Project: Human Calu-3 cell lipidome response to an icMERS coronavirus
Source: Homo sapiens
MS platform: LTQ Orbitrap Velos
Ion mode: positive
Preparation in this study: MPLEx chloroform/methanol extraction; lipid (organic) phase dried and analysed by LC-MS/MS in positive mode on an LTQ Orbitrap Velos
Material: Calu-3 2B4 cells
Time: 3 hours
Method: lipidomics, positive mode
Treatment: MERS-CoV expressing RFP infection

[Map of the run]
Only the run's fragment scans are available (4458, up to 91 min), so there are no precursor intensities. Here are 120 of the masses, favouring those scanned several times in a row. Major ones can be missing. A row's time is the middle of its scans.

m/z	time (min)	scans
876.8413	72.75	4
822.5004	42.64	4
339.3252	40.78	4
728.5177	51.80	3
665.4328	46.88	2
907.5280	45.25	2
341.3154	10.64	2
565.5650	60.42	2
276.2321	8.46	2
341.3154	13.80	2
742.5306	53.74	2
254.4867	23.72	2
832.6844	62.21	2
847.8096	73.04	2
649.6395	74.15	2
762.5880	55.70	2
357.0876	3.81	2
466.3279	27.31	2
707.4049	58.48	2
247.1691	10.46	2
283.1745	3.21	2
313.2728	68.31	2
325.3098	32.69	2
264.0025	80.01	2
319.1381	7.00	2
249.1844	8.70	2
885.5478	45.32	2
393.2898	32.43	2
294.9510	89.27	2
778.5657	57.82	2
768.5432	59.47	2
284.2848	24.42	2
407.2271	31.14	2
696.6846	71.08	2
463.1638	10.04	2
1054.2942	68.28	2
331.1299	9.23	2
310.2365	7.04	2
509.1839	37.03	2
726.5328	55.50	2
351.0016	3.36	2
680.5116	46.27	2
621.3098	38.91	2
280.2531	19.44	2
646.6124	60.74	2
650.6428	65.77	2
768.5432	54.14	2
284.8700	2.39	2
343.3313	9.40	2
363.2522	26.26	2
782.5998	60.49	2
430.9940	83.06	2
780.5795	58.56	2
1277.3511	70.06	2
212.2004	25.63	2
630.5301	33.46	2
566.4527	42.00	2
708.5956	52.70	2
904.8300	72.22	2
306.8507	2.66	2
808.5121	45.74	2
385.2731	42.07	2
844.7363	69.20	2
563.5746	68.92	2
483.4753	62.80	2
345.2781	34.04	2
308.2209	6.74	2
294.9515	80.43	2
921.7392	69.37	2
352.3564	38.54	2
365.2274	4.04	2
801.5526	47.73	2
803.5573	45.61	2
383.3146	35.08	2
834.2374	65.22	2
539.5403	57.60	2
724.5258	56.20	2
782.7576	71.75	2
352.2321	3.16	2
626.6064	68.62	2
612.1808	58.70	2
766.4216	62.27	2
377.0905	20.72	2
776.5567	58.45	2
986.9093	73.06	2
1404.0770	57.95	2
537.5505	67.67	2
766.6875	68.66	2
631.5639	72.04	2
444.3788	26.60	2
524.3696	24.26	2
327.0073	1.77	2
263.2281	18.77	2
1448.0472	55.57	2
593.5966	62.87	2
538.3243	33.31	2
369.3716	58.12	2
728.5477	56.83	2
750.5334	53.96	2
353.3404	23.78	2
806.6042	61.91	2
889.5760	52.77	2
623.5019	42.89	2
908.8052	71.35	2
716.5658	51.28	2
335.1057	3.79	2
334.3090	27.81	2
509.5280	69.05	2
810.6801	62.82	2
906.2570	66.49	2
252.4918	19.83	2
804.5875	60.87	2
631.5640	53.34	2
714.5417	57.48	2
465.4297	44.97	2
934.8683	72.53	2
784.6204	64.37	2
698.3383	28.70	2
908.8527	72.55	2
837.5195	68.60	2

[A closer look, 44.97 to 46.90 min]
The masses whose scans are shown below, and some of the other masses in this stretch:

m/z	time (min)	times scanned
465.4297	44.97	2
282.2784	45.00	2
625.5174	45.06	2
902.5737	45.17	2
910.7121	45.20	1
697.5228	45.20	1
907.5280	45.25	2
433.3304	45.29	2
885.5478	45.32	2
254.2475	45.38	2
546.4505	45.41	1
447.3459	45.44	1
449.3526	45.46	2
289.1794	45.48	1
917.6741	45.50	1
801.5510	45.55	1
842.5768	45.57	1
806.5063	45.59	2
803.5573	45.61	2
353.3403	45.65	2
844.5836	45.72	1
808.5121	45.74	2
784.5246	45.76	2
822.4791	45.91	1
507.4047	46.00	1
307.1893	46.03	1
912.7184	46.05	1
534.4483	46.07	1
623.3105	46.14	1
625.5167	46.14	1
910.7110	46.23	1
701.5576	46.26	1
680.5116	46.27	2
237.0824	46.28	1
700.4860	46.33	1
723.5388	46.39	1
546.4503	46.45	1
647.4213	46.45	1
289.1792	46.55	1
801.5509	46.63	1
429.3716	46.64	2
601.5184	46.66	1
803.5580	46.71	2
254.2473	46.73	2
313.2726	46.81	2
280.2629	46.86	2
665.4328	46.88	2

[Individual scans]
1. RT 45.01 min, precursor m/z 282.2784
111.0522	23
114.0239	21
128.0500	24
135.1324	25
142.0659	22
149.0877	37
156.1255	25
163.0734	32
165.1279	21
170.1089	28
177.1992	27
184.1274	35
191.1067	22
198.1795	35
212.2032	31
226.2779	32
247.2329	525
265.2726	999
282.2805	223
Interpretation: Ion formula probably C18H36NO+. Much of the strong signal is not assigned to this ion.

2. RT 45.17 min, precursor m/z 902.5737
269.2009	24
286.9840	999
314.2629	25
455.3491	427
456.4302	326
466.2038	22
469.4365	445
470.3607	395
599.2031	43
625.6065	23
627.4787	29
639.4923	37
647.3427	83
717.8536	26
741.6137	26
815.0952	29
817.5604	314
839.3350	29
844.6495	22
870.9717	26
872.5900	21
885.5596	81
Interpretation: Ion formula probably C47H85NO13P+. This ion alone may not settle the call.

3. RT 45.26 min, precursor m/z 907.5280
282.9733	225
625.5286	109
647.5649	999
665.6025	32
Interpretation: Ion C47H81NaO13P+, likely [M+Na]+ of C47H81O13P; structure open. Confidence 0.91. Class: Glycerophospholipids. A better scan would help confirm this.

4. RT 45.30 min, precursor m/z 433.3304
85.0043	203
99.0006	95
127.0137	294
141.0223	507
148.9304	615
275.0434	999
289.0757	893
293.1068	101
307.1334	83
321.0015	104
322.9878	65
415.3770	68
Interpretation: Ion formula probably C27H45O4+. A better scan would help confirm this. Much of the strong signal is not assigned to this ion.

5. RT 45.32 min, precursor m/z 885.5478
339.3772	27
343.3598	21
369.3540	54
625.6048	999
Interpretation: Elutes with scan 3, and together they fit one molecule, C47H81O13P, as [M+Na]+ there and [M+H]+ here. That would make the ion C47H82O13P+.

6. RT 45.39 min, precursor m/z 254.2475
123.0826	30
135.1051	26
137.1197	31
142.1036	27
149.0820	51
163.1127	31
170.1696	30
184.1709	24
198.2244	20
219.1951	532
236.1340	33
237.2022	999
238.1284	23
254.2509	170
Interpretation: The ion is C16H32NO+. A better scan would help confirm this. Much of the strong signal is not assigned to this ion.

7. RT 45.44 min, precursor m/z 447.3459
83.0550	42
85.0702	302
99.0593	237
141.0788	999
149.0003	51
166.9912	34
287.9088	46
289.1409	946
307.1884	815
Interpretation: Ion C28H47O4+, likely [M+H]+ of C28H46O4; structure open. Much of the strong signal is not assigned to this ion.

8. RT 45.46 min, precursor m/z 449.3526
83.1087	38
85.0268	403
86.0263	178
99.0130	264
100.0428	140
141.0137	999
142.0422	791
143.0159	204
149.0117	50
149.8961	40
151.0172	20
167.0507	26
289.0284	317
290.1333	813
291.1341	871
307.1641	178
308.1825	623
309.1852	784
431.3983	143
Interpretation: Ion formula probably C28H47O4+. What was isolated is the M+2 isotope of that ion.

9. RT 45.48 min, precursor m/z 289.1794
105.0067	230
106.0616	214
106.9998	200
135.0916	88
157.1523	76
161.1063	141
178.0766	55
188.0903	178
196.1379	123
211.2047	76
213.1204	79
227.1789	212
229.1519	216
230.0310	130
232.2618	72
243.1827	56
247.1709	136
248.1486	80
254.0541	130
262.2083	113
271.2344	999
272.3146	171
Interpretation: Ion formula probably C18H25O3+.

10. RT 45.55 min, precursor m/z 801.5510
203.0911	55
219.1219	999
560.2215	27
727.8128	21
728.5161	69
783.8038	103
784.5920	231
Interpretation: Ion C48H73N4O6+, likely [M+NH4]+ of C48H69N3O6; structure open. Confidence 0.75. Class: Benzene and substituted derivatives. This ion alone may not settle the call.
Fragment ions:
- 219.1219 = C10H19O5+
- 203.0911 = C9H15O5+

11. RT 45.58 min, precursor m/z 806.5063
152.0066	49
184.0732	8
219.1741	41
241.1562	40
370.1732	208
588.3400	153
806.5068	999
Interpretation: Comes out with scan 10, and together they fit one molecule, C48H69N3O6, as [M+NH4]+ there and [M+Na]+ here. Tentatively CC(C)Cc1cc(Cn2c(=O)n(Cc3cc(CC(C)C)c(O)c(C(C)(C)C)c3)c(=O)n(Cc3cc(CC(C)C)c(O)c(C(C)(C)C)c3)c2=O)cc(C(C)(C)C)c1O or a related isomer (C48H69N3O6, [M+Na]+). Confidence 0.51. Class: Benzene and substituted derivatives.
Fragment ions:
- 806.5068 = C48H69N3NaO6+ (precursor)
- 370.1732 = C18H25N3NaO4+
- 241.1562 = C15H22NaO+
- 219.1741 = C15H23O+
- 152.0066 = C3H3N3NaO3+

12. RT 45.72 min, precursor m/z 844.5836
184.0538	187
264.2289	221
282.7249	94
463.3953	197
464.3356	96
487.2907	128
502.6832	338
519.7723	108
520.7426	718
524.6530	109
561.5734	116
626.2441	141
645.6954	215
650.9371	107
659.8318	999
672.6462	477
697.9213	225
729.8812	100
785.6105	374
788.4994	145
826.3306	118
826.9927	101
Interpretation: Ion formula probably C49H83NO8P+.

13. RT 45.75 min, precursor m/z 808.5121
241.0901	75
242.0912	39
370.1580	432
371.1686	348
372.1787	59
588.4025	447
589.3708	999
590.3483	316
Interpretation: Ion formula probably C48H69N3NaO6+. What was isolated is the M+2 isotope of that ion. Confidence 0.59.

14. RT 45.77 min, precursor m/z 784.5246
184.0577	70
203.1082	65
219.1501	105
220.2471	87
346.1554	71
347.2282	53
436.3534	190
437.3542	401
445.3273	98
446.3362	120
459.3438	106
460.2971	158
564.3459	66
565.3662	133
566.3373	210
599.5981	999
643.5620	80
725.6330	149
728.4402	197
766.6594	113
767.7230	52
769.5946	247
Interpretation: Ion formula probably C48H70N3O6+. This ion alone may not settle the call. Much of the strong signal is not assigned to this ion.

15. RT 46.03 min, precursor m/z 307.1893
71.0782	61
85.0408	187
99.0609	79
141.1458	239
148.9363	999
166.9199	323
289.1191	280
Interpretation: Ion formula probably C18H27O4+. A better scan would help confirm this. Much of the strong signal is not assigned to this ion.

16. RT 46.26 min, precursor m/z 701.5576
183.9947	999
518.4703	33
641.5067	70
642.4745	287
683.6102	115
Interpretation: The ion is C39H78N2O6P+. This ion alone may not settle the call.

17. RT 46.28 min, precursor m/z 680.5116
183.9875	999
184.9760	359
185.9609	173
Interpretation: Reads as inorganic or metal-containing ion. Confidence 0.65.

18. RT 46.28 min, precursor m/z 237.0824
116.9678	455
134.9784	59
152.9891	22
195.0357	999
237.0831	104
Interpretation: Reads as inorganic or metal-containing ion. Confidence 0.93.

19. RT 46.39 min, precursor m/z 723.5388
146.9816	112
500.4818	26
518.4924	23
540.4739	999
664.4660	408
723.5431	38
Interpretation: Tentatively the lipid SM 34:2;O2 (C39H77N2O6P, [M+Na]+). Confidence 0.55.
Fragment ions:
- 723.5431 = C39H77N2NaO6P+ (precursor)
- 664.4660 = C36H68NNaO6P+ (loss of C3H9N)
- 540.4739 = C34H63NNaO2+
- 146.9816 = C2H5NaO4P+

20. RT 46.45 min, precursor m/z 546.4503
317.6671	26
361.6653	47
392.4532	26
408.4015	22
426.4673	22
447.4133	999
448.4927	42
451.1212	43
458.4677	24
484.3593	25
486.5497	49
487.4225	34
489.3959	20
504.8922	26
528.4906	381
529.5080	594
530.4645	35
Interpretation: Ion formula probably C34H60NO4+. A better scan would help confirm this. Much of the strong signal is not assigned to this ion.

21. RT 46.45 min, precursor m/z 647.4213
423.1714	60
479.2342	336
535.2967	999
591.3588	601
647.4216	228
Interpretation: Mass differences fit C4H8 to 591.3588. Tentative formulas, best first: C41H60O4P+, score 0.39; C30H63O14+, score 0.11. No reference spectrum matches.

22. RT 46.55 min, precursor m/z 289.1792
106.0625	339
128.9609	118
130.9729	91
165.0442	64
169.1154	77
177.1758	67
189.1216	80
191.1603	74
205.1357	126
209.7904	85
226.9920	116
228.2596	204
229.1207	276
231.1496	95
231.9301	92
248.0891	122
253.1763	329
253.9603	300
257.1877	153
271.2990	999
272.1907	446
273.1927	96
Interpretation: Ion formula probably C18H25O3+.

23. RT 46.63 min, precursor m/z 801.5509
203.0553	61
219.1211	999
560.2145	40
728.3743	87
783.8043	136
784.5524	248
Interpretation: Ion formula probably C48H73N4O6+. This ion alone may not settle the call. Confidence 0.69.

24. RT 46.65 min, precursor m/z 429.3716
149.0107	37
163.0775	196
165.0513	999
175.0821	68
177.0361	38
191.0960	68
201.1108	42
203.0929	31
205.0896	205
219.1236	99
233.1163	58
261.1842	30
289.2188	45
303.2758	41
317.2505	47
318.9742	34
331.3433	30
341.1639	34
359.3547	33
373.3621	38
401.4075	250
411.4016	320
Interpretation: The ion is C29H49O2+. A better scan would help confirm this. Much of the strong signal is not assigned to this ion.

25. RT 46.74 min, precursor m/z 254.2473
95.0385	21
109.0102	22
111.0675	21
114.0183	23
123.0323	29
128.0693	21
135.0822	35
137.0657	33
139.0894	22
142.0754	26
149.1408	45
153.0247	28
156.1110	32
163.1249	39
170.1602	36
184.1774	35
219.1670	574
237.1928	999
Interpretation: The ion is C16H32NO+. A better scan would help confirm this. Much of the strong signal is not assigned to this ion.

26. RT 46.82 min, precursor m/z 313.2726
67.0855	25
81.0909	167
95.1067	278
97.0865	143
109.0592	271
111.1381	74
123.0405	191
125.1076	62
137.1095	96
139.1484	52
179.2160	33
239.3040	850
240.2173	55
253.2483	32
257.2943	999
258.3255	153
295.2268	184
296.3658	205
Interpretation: The ion is C19H37O3+. A better scan would help confirm this.

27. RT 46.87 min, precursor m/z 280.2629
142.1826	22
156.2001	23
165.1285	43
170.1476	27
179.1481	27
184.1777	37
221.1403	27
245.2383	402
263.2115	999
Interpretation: The ion is C18H34NO+. A better scan would help confirm this. Much of the strong signal is not assigned to this ion.

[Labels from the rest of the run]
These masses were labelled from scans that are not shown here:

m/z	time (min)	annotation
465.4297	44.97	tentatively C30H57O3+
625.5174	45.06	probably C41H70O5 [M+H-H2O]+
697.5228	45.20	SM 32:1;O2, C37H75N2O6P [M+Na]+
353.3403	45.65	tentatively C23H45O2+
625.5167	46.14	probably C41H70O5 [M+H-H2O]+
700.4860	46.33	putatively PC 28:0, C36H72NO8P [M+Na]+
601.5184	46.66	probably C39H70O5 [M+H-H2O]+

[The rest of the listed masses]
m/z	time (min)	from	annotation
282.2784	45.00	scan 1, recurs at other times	tentatively C18H36NO+ (the spectrum may be mixed) (perhaps background, or a peak's tail)
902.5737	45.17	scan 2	tentatively C47H85NO13P+
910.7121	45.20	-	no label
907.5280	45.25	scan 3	probably C47H81O13P [M+Na]+
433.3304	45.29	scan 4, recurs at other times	tentatively C27H45O4+ (the spectrum may be mixed) (perhaps background, or a peak's tail)
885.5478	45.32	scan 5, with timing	probably [M+H]+ of the molecule that gives 907.5280 (C47H81O13P)
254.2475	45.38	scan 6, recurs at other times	probably C16H32NO+ (the spectrum may be mixed) (perhaps background, or a peak's tail)
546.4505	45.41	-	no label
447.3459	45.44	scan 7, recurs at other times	probably C28H46O4 [M+H]+ (the spectrum may be mixed) (perhaps background, or a peak's tail)
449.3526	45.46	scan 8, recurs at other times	perhaps an isotope peak of C28H47O4+ (perhaps background, or a peak's tail)
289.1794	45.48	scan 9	tentatively C18H25O3+
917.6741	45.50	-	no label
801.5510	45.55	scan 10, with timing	probably [M+NH4]+ of the molecule that gives 806.5063 (C48H69N3O6), usually a lab contaminant
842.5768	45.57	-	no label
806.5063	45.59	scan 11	tentatively CC(C)Cc1cc(Cn2c(=O)n(Cc3cc(CC(C)C)c(O)c(C(C)(C)C)c3)c(=O)n(Cc3cc(CC(C)C)c(O)c(C(C)(C)C)c3)c2=O)cc(C(C)(C)C)c1O or an isomer, C48H69N3O6 [M+Na]+, usually a lab contaminant
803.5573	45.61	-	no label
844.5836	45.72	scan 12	tentatively C49H83NO8P+
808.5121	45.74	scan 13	perhaps an isotope peak of C48H69N3NaO6+
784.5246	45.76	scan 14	tentatively C48H70N3O6+ (the spectrum may be mixed)
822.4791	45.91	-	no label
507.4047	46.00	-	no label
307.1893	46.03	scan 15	tentatively C18H27O4+ (the spectrum may be mixed)
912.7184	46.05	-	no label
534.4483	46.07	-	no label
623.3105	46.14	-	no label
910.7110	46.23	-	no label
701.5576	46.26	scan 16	probably C39H78N2O6P+
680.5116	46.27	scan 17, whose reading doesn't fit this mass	no label
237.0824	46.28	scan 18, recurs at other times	probably an inorganic or metal-containing ion (perhaps background, or a peak's tail)
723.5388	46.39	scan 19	tentatively SM 34:2;O2, C39H77N2O6P [M+Na]+
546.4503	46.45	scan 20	tentatively C34H60NO4+ (the spectrum may be mixed)
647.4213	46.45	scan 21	no label
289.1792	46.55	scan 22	tentatively C18H25O3+
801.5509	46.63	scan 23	tentatively C48H73N4O6+
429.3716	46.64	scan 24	probably C29H49O2+ (the spectrum may be mixed)
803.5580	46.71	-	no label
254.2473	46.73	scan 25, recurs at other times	probably C16H32NO+ (the spectrum may be mixed) (perhaps background, or a peak's tail)
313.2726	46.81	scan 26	probably C19H37O3+
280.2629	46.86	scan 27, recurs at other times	probably C18H34NO+ (the spectrum may be mixed) (perhaps background, or a peak's tail)
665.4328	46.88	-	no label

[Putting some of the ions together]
- At 45.25 min, 2 masses probably come from one molecule, C47H81O13P: 907.5280 [M+Na]+ and 885.5478 [M+H]+.
- At 45.59 min, 2 masses probably come from one molecule, tentatively CC(C)Cc1cc(Cn2c(=O)n(Cc3cc(CC(C)C)c(O)c(C(C)(C)C)c3)c(=O)n(Cc3cc(CC(C)C)c(O)c(C(C)(C)C)c3)c2=O)cc(C(C)(C)C)c1O or an isomer (C48H69N3O6), usually a lab contaminant: 806.5063 [M+Na]+ and 801.5510 [M+NH4]+.